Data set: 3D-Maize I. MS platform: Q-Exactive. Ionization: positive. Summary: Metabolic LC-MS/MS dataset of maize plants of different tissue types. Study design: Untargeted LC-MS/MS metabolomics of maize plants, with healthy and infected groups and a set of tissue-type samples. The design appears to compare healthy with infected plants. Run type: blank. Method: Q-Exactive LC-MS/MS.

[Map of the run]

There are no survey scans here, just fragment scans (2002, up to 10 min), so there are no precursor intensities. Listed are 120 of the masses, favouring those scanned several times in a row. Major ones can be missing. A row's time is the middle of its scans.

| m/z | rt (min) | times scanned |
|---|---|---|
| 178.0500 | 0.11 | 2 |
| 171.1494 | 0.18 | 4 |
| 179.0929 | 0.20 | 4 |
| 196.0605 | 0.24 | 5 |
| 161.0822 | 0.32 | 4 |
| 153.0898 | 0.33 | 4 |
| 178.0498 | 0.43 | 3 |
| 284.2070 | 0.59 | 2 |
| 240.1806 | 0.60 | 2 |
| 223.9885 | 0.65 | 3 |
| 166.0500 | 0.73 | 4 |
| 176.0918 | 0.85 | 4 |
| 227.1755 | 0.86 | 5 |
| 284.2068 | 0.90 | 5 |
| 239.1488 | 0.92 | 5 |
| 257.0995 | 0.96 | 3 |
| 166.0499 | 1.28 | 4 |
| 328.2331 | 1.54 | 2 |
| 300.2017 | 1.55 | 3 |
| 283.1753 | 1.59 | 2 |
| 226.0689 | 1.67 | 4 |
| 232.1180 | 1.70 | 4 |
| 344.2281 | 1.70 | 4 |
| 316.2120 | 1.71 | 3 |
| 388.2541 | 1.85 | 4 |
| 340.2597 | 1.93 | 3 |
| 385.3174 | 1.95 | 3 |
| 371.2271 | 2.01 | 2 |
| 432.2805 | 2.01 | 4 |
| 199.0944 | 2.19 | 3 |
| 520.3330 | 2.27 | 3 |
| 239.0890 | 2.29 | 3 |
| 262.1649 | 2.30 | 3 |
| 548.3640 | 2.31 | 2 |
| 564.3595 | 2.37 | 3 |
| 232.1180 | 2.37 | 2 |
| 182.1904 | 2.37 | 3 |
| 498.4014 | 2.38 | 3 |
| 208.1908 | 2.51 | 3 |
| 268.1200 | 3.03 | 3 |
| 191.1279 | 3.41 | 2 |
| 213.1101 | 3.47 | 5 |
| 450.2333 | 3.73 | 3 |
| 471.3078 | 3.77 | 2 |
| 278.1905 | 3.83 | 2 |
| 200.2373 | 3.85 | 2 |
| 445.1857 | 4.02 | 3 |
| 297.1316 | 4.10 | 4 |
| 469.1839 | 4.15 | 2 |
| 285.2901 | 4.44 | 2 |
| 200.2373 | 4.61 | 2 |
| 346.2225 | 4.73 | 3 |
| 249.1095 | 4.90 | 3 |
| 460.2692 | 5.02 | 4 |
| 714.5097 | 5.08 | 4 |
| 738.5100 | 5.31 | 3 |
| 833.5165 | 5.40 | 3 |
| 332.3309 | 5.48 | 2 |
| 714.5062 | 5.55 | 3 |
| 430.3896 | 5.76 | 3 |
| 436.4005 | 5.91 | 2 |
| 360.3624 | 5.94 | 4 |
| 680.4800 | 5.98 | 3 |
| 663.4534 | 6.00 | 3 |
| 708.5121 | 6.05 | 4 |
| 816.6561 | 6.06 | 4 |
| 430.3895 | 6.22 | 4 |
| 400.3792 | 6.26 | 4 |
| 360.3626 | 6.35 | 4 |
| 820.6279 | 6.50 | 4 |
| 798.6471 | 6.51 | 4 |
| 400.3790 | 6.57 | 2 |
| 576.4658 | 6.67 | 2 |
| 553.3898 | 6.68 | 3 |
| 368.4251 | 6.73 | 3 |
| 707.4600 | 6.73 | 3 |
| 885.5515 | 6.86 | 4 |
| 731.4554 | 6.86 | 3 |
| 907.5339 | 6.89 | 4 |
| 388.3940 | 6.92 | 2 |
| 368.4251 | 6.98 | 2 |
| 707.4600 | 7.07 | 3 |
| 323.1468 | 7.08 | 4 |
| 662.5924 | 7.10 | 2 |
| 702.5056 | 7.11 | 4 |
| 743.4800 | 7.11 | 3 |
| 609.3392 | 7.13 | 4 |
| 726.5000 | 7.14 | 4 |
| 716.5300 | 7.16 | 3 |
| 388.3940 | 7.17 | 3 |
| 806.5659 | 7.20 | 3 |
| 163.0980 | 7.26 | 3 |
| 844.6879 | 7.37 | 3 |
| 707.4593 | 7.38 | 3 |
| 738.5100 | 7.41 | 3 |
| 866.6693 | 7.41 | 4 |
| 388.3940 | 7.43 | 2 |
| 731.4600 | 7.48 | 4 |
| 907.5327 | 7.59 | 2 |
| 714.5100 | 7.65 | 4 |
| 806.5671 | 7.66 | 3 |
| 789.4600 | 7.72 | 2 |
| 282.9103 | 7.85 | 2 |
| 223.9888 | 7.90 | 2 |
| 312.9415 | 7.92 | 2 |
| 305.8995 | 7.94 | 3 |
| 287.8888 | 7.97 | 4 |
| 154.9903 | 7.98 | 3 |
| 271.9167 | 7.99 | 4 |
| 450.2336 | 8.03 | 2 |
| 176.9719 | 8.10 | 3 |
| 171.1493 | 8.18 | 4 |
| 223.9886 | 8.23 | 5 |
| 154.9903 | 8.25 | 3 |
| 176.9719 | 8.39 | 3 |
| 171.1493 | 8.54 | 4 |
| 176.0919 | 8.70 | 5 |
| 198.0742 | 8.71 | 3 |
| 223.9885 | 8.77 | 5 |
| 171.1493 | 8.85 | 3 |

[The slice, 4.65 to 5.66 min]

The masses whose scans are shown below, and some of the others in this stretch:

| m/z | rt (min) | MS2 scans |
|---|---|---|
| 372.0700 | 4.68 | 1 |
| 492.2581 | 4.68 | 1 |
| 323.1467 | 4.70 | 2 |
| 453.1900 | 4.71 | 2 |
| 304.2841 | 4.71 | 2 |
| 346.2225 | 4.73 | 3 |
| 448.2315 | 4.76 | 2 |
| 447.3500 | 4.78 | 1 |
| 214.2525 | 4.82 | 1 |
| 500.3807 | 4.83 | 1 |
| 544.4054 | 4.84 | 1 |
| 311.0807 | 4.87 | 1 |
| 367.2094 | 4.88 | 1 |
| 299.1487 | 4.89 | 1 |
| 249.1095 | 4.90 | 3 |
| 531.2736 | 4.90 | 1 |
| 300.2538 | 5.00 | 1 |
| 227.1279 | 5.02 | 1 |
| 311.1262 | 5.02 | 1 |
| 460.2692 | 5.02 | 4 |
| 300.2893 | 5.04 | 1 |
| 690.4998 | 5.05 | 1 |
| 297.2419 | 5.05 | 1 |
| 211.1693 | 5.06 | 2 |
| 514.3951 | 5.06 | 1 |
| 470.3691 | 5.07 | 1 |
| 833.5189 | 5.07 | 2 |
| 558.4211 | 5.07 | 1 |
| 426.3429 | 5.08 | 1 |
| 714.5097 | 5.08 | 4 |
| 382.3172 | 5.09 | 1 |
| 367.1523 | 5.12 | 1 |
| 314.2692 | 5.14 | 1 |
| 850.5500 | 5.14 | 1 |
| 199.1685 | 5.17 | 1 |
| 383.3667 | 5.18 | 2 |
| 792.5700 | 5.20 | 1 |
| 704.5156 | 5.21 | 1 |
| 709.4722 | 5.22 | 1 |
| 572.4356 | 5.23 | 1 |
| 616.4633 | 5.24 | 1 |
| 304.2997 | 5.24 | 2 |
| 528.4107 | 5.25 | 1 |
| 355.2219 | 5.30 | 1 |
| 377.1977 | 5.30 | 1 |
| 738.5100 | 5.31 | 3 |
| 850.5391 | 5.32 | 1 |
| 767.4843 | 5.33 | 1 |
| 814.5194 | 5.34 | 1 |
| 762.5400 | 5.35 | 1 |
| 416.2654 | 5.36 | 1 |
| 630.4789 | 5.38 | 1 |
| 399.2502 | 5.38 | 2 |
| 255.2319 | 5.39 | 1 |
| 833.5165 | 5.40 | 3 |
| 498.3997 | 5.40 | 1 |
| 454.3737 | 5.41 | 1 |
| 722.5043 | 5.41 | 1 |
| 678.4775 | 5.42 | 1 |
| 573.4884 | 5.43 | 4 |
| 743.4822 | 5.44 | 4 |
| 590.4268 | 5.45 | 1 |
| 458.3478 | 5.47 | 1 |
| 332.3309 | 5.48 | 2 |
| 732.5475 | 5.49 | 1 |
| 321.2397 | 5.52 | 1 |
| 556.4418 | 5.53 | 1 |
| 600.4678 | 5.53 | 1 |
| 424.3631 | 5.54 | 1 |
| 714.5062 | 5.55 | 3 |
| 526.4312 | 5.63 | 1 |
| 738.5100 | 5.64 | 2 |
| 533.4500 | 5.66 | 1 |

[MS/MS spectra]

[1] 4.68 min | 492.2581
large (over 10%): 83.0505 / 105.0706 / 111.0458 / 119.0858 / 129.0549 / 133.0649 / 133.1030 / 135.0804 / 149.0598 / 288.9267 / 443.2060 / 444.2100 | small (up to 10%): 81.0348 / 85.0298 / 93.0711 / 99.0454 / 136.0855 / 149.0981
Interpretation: Tentative composition C26H38NO8+. This ion alone may not settle the call.
Peak formulas, by exact mass: 149.0598 C9H9O2+; 135.0804 C9H11O+; 133.0649 C9H9O+; 129.0549 C6H9O3+; 119.0858 C9H11+; 105.0706 C8H9+; 99.0454 C5H7O2+; 93.0711 C7H9+; 85.0298 C4H5O2+; 83.0505 C5H7O+; 81.0348 C5H5O+

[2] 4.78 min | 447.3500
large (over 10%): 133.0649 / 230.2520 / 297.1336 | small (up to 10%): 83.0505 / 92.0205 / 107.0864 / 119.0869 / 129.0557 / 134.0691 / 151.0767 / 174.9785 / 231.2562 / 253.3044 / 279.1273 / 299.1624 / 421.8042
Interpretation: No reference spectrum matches. Tentative formulas, best first: C25H51O4S+ 0.26.

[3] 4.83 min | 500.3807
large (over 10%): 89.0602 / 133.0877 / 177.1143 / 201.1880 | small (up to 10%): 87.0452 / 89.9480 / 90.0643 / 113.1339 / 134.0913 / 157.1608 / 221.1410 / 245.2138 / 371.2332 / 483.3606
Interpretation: Tentative composition C24H54NO9+. This spectrum alone may not be enough to confirm it.
Peak formulas, by exact mass: 113.1339 C8H17+; 89.0602 C4H9O2+

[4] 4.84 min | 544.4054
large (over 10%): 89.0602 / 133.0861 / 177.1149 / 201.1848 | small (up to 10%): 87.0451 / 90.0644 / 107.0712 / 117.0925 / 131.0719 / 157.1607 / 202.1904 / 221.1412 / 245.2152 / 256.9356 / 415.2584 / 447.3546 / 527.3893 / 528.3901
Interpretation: Tentatively CCCCCCCCOCCOCCOCCOCCOCCOCCOCCOCCOCCO (C26H54O10, [M+NH4]+). Likely class: Organooxygen compounds.
Peak formulas, by exact mass: 177.1149 C11H15NO+•; 133.0861 C6H13O3+; 117.0925 C6H13O2+; 89.0602 C4H9O2+
Candidates for C26H54O10 [M+NH4]+, with the chance of each: CCCCCCCCOCCOCCOCCOCCOCCOCCOCCOCCOCCO: 65%; CCCCC(CC)COCCOCCOCCOCCOCCOCCOCCOCCOCCO: 4%; other: 31%

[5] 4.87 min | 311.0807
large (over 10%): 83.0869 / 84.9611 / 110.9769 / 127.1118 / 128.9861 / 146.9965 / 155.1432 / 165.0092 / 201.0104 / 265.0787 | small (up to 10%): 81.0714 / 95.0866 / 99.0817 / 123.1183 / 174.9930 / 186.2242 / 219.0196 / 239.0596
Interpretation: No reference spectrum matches. Formula: undetermined. Fragments with one fitting formula: 99.0817 C6H11O+, 95.0866 C7H11+.

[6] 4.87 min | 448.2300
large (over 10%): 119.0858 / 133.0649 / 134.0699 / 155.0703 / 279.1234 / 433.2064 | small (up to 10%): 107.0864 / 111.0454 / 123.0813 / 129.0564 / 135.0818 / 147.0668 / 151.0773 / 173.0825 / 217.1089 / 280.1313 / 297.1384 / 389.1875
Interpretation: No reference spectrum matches. Formula: undetermined. Fragments with one fitting formula: 119.0858 C9H11+, 111.0454 C6H7O2+.

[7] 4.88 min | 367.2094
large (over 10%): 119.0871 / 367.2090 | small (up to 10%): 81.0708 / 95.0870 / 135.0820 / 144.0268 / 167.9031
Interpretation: Ion formula C18H32NaO6+; adduct and structure open. This ion alone may not settle the call.

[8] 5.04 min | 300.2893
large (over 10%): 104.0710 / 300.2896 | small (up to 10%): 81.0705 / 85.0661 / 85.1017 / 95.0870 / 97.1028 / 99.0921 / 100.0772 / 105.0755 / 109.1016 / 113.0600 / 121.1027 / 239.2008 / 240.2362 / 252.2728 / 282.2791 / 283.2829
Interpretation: Ion formula C18H38NO2+; adduct and structure open. This scan alone may not settle the call.
Peak formulas, by exact mass: 300.2896 C18H38NO2+ (precursor); 113.0600 C6H9O2+; 109.1016 C8H13+; 104.0710 C4H10NO2+ (loss of C14H28); 95.0870 C7H11+; 85.1017 C6H13+; 85.0661 C5H9O+; 81.0705 C6H9+

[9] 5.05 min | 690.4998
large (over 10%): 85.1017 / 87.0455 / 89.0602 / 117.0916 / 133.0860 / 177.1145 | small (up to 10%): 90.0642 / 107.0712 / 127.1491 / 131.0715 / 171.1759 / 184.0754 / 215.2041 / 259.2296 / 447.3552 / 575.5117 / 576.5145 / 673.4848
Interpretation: Tentatively CCCCCCCCCOCCOCCOCCOCCOCCOCCOCCOCCOCCOCCOCCOCCO (C33H68O13, [M+NH4]+). Likely class: Organooxygen compounds.
Peak formulas, by exact mass: 133.0860 C6H13O3+; 117.0916 C6H13O2+; 89.0602 C4H9O2+; 87.0455 C4H7O2+; 85.1017 C6H13+
Candidates for C33H68O13 [M+NH4]+, with the chance of each: CCCCCCCCCOCCOCCOCCOCCOCCOCCOCCOCCOCCOCCOCCOCCO: 51%; other: 49%

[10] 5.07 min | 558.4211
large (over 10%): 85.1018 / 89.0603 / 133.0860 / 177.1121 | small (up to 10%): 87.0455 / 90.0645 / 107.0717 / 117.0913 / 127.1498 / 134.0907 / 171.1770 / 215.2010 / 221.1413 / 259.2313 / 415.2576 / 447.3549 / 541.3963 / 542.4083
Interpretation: Tentatively CCCCCCCCCOCCOCCOCCOCCOCCOCCOCCOCCOCCO (C27H56O10, [M+NH4]+). Likely class: Organooxygen compounds.
Peak formulas, by exact mass: 541.3963 C27H57O10+ (loss of NH3); 215.2010 C13H27O2+; 177.1121 C8H17O4+; 133.0860 C6H13O3+; 117.0913 C6H13O2+; 89.0603 C4H9O2+; 87.0455 C4H7O2+; 85.1018 C6H13+
Candidates for C27H56O10 [M+NH4]+, with the chance of each: CCCCCCCCCOCCOCCOCCOCCOCCOCCOCCOCCOCCO: 70%; other: 30%

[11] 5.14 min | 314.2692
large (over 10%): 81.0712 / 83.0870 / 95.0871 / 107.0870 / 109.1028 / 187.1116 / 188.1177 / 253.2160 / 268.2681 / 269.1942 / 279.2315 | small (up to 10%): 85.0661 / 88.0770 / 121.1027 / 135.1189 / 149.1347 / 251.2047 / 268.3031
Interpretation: Tentative composition C18H36NO3+. This spectrum alone may not be enough to confirm it.

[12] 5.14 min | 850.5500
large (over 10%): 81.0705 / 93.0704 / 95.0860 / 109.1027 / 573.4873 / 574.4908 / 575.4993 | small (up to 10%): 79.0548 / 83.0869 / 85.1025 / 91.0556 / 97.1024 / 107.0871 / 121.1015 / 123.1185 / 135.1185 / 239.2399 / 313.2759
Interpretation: Ion formula C43H81NO13P+; adduct and structure open. Likely class: Glycerophospholipids.
Peak formulas, by exact mass: 121.1015 C9H13+; 109.1027 C8H13+; 97.1024 C7H13+; 95.0860 C7H11+; 93.0704 C7H9+; 91.0556 C7H7+; 85.1025 C6H13+; 83.0869 C6H11+; 81.0705 C6H9+; 79.0548 C6H7+

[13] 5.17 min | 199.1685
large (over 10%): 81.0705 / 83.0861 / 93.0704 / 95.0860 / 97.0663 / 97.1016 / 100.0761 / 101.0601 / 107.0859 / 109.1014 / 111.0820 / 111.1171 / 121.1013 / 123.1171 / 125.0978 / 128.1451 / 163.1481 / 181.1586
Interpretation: Likely formula C12H22O2 ([M+H]+, ion C12H23O2+).
Peak formulas, by exact mass: 163.1481 C12H19+ (loss of 2 H2O); 123.1171 C9H15+ (loss of C3H8O2); 121.1013 C9H13+; 111.1171 C8H15+ (loss of C4H8O2); 109.1014 C8H13+ (loss of C4H10O2); 107.0859 C8H11+; 101.0601 C5H9O2+ (loss of C7H14); 97.1016 C7H13+ (loss of C5H10O2); 95.0860 C7H11+ (loss of C5H12O2); 93.0704 C7H9+; 83.0861 C6H11+ (loss of C6H12O2); 81.0705 C6H9+ (loss of C6H14O2)

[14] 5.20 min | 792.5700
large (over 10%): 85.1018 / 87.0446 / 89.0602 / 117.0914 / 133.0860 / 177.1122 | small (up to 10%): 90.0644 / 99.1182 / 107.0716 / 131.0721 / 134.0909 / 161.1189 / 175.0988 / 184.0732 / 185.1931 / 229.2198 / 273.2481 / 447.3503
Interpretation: [M+NH4]+ of C38H78O15; a weak lead is CCCCCCCCCCOCCOCCOCCOCCOCCOCCOCCOCCOCCOCCOCCOCCOCCOCCO or something close to it. Likely class: Organooxygen compounds. This scan alone may not settle the call.
Peak formulas, by exact mass: 177.1122 C8H17O4+; 133.0860 C6H13O3+; 117.0914 C6H13O2+; 89.0602 C4H9O2+; 87.0446 C4H7O2+; 85.1018 C6H13+

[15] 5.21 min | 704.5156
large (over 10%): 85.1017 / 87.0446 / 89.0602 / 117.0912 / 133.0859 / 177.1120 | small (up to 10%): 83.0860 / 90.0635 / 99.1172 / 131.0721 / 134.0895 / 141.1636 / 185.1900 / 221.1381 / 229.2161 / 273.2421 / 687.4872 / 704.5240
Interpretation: [M+NH4]+ of C34H70O13; a weak lead is CCCCCCCCCCOCCOCCOCCOCCOCCOCCOCCOCCOCCOCCOCCOCCO or something close to it. Likely class: Organooxygen compounds.
Peak formulas, by exact mass: 704.5240 C34H74NO13+ (precursor); 185.1900 C12H25O+; 177.1120 C8H17O4+; 133.0859 C6H13O3+; 117.0912 C6H13O2+; 89.0602 C4H9O2+; 87.0446 C4H7O2+; 85.1017 C6H13+

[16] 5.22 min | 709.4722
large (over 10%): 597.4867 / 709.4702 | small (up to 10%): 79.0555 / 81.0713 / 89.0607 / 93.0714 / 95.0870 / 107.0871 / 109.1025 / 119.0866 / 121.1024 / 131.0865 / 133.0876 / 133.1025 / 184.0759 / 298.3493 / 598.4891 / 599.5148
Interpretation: Elutes with scan 15, and the two masses fit one molecule, C34H70O13, as [M+NH4]+ there and [M+Na]+ here. From this scan alone: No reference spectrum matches. Formula: undetermined. Fragments with one fitting formula: 133.1025 C10H13+, 131.0865 C10H11+, 121.1024 C9H13+, 119.0866 C9H11+, 109.1025 C8H13+, 89.0607 C4H9O2+.

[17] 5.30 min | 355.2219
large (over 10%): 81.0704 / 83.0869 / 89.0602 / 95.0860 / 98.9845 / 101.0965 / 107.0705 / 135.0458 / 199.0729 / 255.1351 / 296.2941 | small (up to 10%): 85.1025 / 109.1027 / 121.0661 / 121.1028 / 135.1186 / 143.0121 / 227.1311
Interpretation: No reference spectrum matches. Formula: undetermined. Fragments with one fitting formula: 121.0661 C8H9O+, 107.0705 C4H11O3+, 101.0965 C6H13O+, 95.0860 C7H11+, 89.0602 C4H9O2+, 81.0704 C6H9+.

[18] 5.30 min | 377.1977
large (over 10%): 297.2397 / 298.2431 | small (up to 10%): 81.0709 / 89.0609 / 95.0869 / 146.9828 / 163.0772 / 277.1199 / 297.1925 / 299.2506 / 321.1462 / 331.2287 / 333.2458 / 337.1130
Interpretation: Tentative composition C16H34NaO6S+. This scan alone may not settle the call.

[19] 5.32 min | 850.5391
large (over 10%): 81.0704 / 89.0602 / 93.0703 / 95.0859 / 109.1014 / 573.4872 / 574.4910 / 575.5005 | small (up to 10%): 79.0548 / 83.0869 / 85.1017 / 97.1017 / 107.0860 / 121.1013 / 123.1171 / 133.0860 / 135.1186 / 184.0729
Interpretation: Ion formula C43H81NO13P+; adduct and structure open. Likely class: Glycerophospholipids.
Peak formulas, by exact mass: 133.0860 C6H13O3+; 123.1171 C9H15+; 121.1013 C9H13+; 109.1014 C8H13+; 107.0860 C8H11+; 97.1017 C7H13+; 95.0859 C7H11+; 93.0703 C7H9+; 89.0602 C4H9O2+; 85.1017 C6H13+; 83.0869 C6H11+; 81.0704 C6H9+; 79.0548 C6H7+

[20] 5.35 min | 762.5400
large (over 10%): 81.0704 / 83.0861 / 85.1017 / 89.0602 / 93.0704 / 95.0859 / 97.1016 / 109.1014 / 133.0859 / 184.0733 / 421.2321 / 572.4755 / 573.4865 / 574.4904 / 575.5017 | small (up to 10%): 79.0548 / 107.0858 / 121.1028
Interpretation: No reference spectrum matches. Formula: undetermined. Fragments with one fitting formula: 109.1014 C8H13+, 107.0858 C8H11+, 97.1016 C7H13+, 95.0859 C7H11+, 93.0704 C7H9+, 89.0602 C4H9O2+, 85.1017 C6H13+, 83.0861 C6H11+, 81.0704 C6H9+, 79.0548 C6H7+.

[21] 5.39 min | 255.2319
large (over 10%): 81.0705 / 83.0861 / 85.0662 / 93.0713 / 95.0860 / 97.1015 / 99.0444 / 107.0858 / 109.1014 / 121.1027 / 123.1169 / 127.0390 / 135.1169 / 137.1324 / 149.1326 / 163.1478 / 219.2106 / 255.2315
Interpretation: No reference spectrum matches. Tentative formulas, best first: C16H31O2+ 0.90. If C16H31O2+: fragment formulas: 137.1324 C10H17+, 135.1169 C10H15+, 123.1169 C9H15+, 121.1027 C9H13+, 109.1014 C8H13+, 107.0858 C8H11+, 99.0444 C5H7O2+, 97.1015 C7H13+, 95.0860 C7H11+, 93.0713 C7H9+, 85.0662 C5H9O+, 83.0861 C6H11+, 81.0705 C6H9+. Neutral losses: 2 H2O to 219.2106.

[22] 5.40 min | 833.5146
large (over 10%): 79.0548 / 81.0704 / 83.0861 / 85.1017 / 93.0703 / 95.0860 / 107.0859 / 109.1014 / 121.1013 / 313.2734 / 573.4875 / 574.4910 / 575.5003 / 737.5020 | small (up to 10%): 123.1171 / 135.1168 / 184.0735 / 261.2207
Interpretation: Ion formula C43H78O13P+; adduct and structure open. Likely class: Glycerophospholipids.
Peak formulas, by exact mass: 737.5020 C38H74O11P+ (loss of C5H4O2); 135.1168 C10H15+; 123.1171 C9H15+; 121.1013 C9H13+; 109.1014 C8H13+; 107.0859 C8H11+; 95.0860 C7H11+; 93.0703 C7H9+; 85.1017 C6H13+; 83.0861 C6H11+; 81.0704 C6H9+; 79.0548 C6H7+

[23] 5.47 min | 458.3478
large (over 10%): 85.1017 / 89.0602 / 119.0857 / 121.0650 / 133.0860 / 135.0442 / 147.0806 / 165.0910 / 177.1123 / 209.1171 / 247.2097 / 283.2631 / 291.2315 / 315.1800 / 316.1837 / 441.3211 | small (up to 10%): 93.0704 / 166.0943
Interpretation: Ion formula C25H48NO6+; adduct and structure open. Likely class: Benzene and substituted derivatives.
Peak formulas, by exact mass: 165.0910 C10H13O2+; 147.0806 C10H11O+; 135.0442 C8H7O2+; 121.0650 C8H9O+; 119.0857 C9H11+; 93.0704 C7H9+; 85.1017 C6H13+

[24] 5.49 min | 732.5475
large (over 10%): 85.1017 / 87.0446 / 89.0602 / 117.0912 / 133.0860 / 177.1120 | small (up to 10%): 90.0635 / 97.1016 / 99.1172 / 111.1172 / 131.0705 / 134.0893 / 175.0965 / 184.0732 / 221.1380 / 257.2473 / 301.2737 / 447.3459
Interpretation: [M+NH4]+ of C36H74O13; a weak lead is CCCCCCCCCCCCOCCOCCOCCOCCOCCOCCOCCOCCOCCOCCOCCOCCO or something close to it. Likely class: Organooxygen compounds.
Peak formulas, by exact mass: 177.1120 C8H17O4+; 133.0860 C6H13O3+; 117.0912 C6H13O2+; 89.0602 C4H9O2+; 87.0446 C4H7O2+; 85.1017 C6H13+

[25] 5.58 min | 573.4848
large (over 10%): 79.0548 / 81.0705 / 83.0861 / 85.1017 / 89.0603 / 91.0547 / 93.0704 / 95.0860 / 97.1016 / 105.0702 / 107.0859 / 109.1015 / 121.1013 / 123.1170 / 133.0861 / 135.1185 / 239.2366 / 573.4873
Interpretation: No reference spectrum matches. Formula: undetermined. Fragments with one fitting formula: 123.1170 C9H15+, 121.1013 C9H13+, 109.1015 C8H13+, 107.0859 C8H11+, 105.0702 C8H9+, 97.1016 C7H13+, 95.0860 C7H11+, 93.0704 C7H9+, 91.0547 C7H7+, 89.0603 C4H9O2+, 85.1017 C6H13+, 83.0861 C6H11+, 81.0705 C6H9+, 79.0548 C6H7+.

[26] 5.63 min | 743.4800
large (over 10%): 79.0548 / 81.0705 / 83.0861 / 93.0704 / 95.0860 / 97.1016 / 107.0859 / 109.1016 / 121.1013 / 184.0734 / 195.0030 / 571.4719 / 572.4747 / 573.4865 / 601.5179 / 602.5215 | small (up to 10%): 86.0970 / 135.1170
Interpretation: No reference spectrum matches. Formula: undetermined. Fragments with one fitting formula: 135.1170 C10H15+, 121.1013 C9H13+, 109.1016 C8H13+, 107.0859 C8H11+, 97.1016 C7H13+, 95.0860 C7H11+, 93.0704 C7H9+, 86.0970 C5H12N+, 83.0861 C6H11+, 81.0705 C6H9+, 79.0548 C6H7+.

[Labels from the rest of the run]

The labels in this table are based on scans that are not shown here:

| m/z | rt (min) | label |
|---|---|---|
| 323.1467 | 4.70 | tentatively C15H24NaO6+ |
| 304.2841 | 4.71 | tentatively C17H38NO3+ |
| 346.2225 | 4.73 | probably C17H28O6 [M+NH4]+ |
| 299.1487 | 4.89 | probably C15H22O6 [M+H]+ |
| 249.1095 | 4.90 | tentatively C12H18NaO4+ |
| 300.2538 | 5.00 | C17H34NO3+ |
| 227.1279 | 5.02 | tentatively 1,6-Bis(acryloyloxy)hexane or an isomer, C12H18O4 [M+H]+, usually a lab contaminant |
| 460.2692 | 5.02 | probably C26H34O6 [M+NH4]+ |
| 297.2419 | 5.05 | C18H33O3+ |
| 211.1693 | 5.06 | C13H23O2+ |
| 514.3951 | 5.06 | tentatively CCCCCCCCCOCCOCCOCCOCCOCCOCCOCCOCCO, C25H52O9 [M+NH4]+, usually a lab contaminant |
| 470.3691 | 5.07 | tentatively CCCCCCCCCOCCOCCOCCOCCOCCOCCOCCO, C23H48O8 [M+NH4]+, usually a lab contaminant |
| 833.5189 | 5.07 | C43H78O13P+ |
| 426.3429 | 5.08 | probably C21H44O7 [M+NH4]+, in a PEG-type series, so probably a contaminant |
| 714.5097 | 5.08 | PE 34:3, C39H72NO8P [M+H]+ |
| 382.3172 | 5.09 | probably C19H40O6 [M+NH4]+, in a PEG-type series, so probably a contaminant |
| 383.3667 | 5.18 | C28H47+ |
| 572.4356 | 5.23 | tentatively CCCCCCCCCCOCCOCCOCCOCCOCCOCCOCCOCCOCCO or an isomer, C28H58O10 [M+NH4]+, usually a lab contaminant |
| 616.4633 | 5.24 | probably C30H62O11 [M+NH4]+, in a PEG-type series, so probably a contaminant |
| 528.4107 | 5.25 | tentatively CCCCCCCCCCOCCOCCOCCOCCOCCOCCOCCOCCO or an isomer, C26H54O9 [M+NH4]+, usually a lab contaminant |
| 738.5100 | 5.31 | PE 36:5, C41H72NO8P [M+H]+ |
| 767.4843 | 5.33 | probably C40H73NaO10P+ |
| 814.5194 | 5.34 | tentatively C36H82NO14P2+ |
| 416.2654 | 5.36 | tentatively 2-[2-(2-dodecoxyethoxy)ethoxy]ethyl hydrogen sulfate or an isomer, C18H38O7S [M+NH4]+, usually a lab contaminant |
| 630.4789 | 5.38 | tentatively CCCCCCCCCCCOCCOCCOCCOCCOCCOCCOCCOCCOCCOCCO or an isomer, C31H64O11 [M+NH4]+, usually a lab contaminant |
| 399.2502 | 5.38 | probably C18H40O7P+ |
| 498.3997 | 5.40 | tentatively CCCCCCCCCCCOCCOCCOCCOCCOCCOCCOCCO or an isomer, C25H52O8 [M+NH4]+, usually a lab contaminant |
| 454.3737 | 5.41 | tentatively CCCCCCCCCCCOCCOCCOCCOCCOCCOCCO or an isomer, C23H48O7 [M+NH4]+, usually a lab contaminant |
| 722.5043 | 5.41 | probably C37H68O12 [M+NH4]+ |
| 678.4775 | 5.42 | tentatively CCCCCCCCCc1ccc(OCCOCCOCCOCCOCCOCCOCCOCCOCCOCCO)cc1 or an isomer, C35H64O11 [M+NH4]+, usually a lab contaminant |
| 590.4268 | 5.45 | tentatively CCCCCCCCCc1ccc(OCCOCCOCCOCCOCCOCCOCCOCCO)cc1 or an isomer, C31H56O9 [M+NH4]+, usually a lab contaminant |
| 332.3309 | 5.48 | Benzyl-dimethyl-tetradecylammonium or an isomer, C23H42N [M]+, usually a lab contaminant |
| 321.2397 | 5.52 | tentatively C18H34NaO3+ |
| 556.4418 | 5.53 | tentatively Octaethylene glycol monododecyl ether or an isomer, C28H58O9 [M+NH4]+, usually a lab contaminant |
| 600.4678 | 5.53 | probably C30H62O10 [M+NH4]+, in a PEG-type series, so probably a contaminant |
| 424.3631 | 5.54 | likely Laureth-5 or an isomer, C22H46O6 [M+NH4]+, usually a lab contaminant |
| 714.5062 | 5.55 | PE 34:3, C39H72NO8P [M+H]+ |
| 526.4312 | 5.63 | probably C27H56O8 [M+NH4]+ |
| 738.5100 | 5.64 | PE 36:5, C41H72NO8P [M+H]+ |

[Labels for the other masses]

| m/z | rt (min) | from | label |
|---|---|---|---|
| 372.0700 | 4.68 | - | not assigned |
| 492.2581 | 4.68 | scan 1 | tentatively C26H38NO8+ |
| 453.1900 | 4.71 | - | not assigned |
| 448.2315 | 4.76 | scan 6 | not assigned |
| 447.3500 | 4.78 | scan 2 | not assigned |
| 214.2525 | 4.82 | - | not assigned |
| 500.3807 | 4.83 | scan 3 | tentatively C24H54NO9+ |
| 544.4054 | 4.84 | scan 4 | tentatively CCCCCCCCOCCOCCOCCOCCOCCOCCOCCOCCOCCO, C26H54O10 [M+NH4]+, usually a lab contaminant |
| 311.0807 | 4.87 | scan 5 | not assigned |
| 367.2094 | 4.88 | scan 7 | probably C18H32NaO6+ |
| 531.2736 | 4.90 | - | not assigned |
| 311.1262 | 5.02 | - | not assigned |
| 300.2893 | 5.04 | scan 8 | probably C18H38NO2+ |
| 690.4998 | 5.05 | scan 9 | tentatively CCCCCCCCCOCCOCCOCCOCCOCCOCCOCCOCCOCCOCCOCCOCCO, C33H68O13 [M+NH4]+, usually a lab contaminant |
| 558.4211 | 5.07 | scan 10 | tentatively CCCCCCCCCOCCOCCOCCOCCOCCOCCOCCOCCOCCO, C27H56O10 [M+NH4]+, usually a lab contaminant |
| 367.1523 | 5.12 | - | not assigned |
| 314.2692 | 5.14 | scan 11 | tentatively C18H36NO3+ |
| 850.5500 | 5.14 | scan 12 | C43H81NO13P+ |
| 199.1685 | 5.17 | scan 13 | probably C12H22O2 [M+H]+ |
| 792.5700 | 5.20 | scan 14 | tentatively CCCCCCCCCCOCCOCCOCCOCCOCCOCCOCCOCCOCCOCCOCCOCCOCCOCCO or an isomer, C38H78O15 [M+NH4]+, usually a lab contaminant |
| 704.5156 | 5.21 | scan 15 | tentatively CCCCCCCCCCOCCOCCOCCOCCOCCOCCOCCOCCOCCOCCOCCOCCO or an isomer, C34H70O13 [M+NH4]+, usually a lab contaminant |
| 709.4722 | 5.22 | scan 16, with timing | probably [M+Na]+ of the molecule that gives 704.5156 (C34H70O13), usually a lab contaminant |
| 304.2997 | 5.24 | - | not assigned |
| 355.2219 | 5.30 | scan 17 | not assigned |
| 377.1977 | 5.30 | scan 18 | tentatively C16H34NaO6S+ |
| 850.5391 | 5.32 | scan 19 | C43H81NO13P+ |
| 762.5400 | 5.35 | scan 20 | not assigned |
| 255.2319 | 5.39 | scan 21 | not assigned |
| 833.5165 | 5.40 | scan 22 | C43H78O13P+ |
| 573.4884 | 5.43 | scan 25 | not assigned |
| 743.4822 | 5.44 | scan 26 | not assigned |
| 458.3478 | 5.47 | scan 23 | C25H48NO6+ |
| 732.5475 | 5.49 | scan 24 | tentatively CCCCCCCCCCCCOCCOCCOCCOCCOCCOCCOCCOCCOCCOCCOCCOCCO or an isomer, C36H74O13 [M+NH4]+, usually a lab contaminant |
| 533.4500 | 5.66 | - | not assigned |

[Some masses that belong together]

- At 5.21 min, 2 masses probably come from one molecule, tentatively CCCCCCCCCCOCCOCCOCCOCCOCCOCCOCCOCCOCCOCCOCCOCCO or an isomer (C34H70O13), usually a lab contaminant: 704.5156 [M+NH4]+ and 709.4722 [M+Na]+.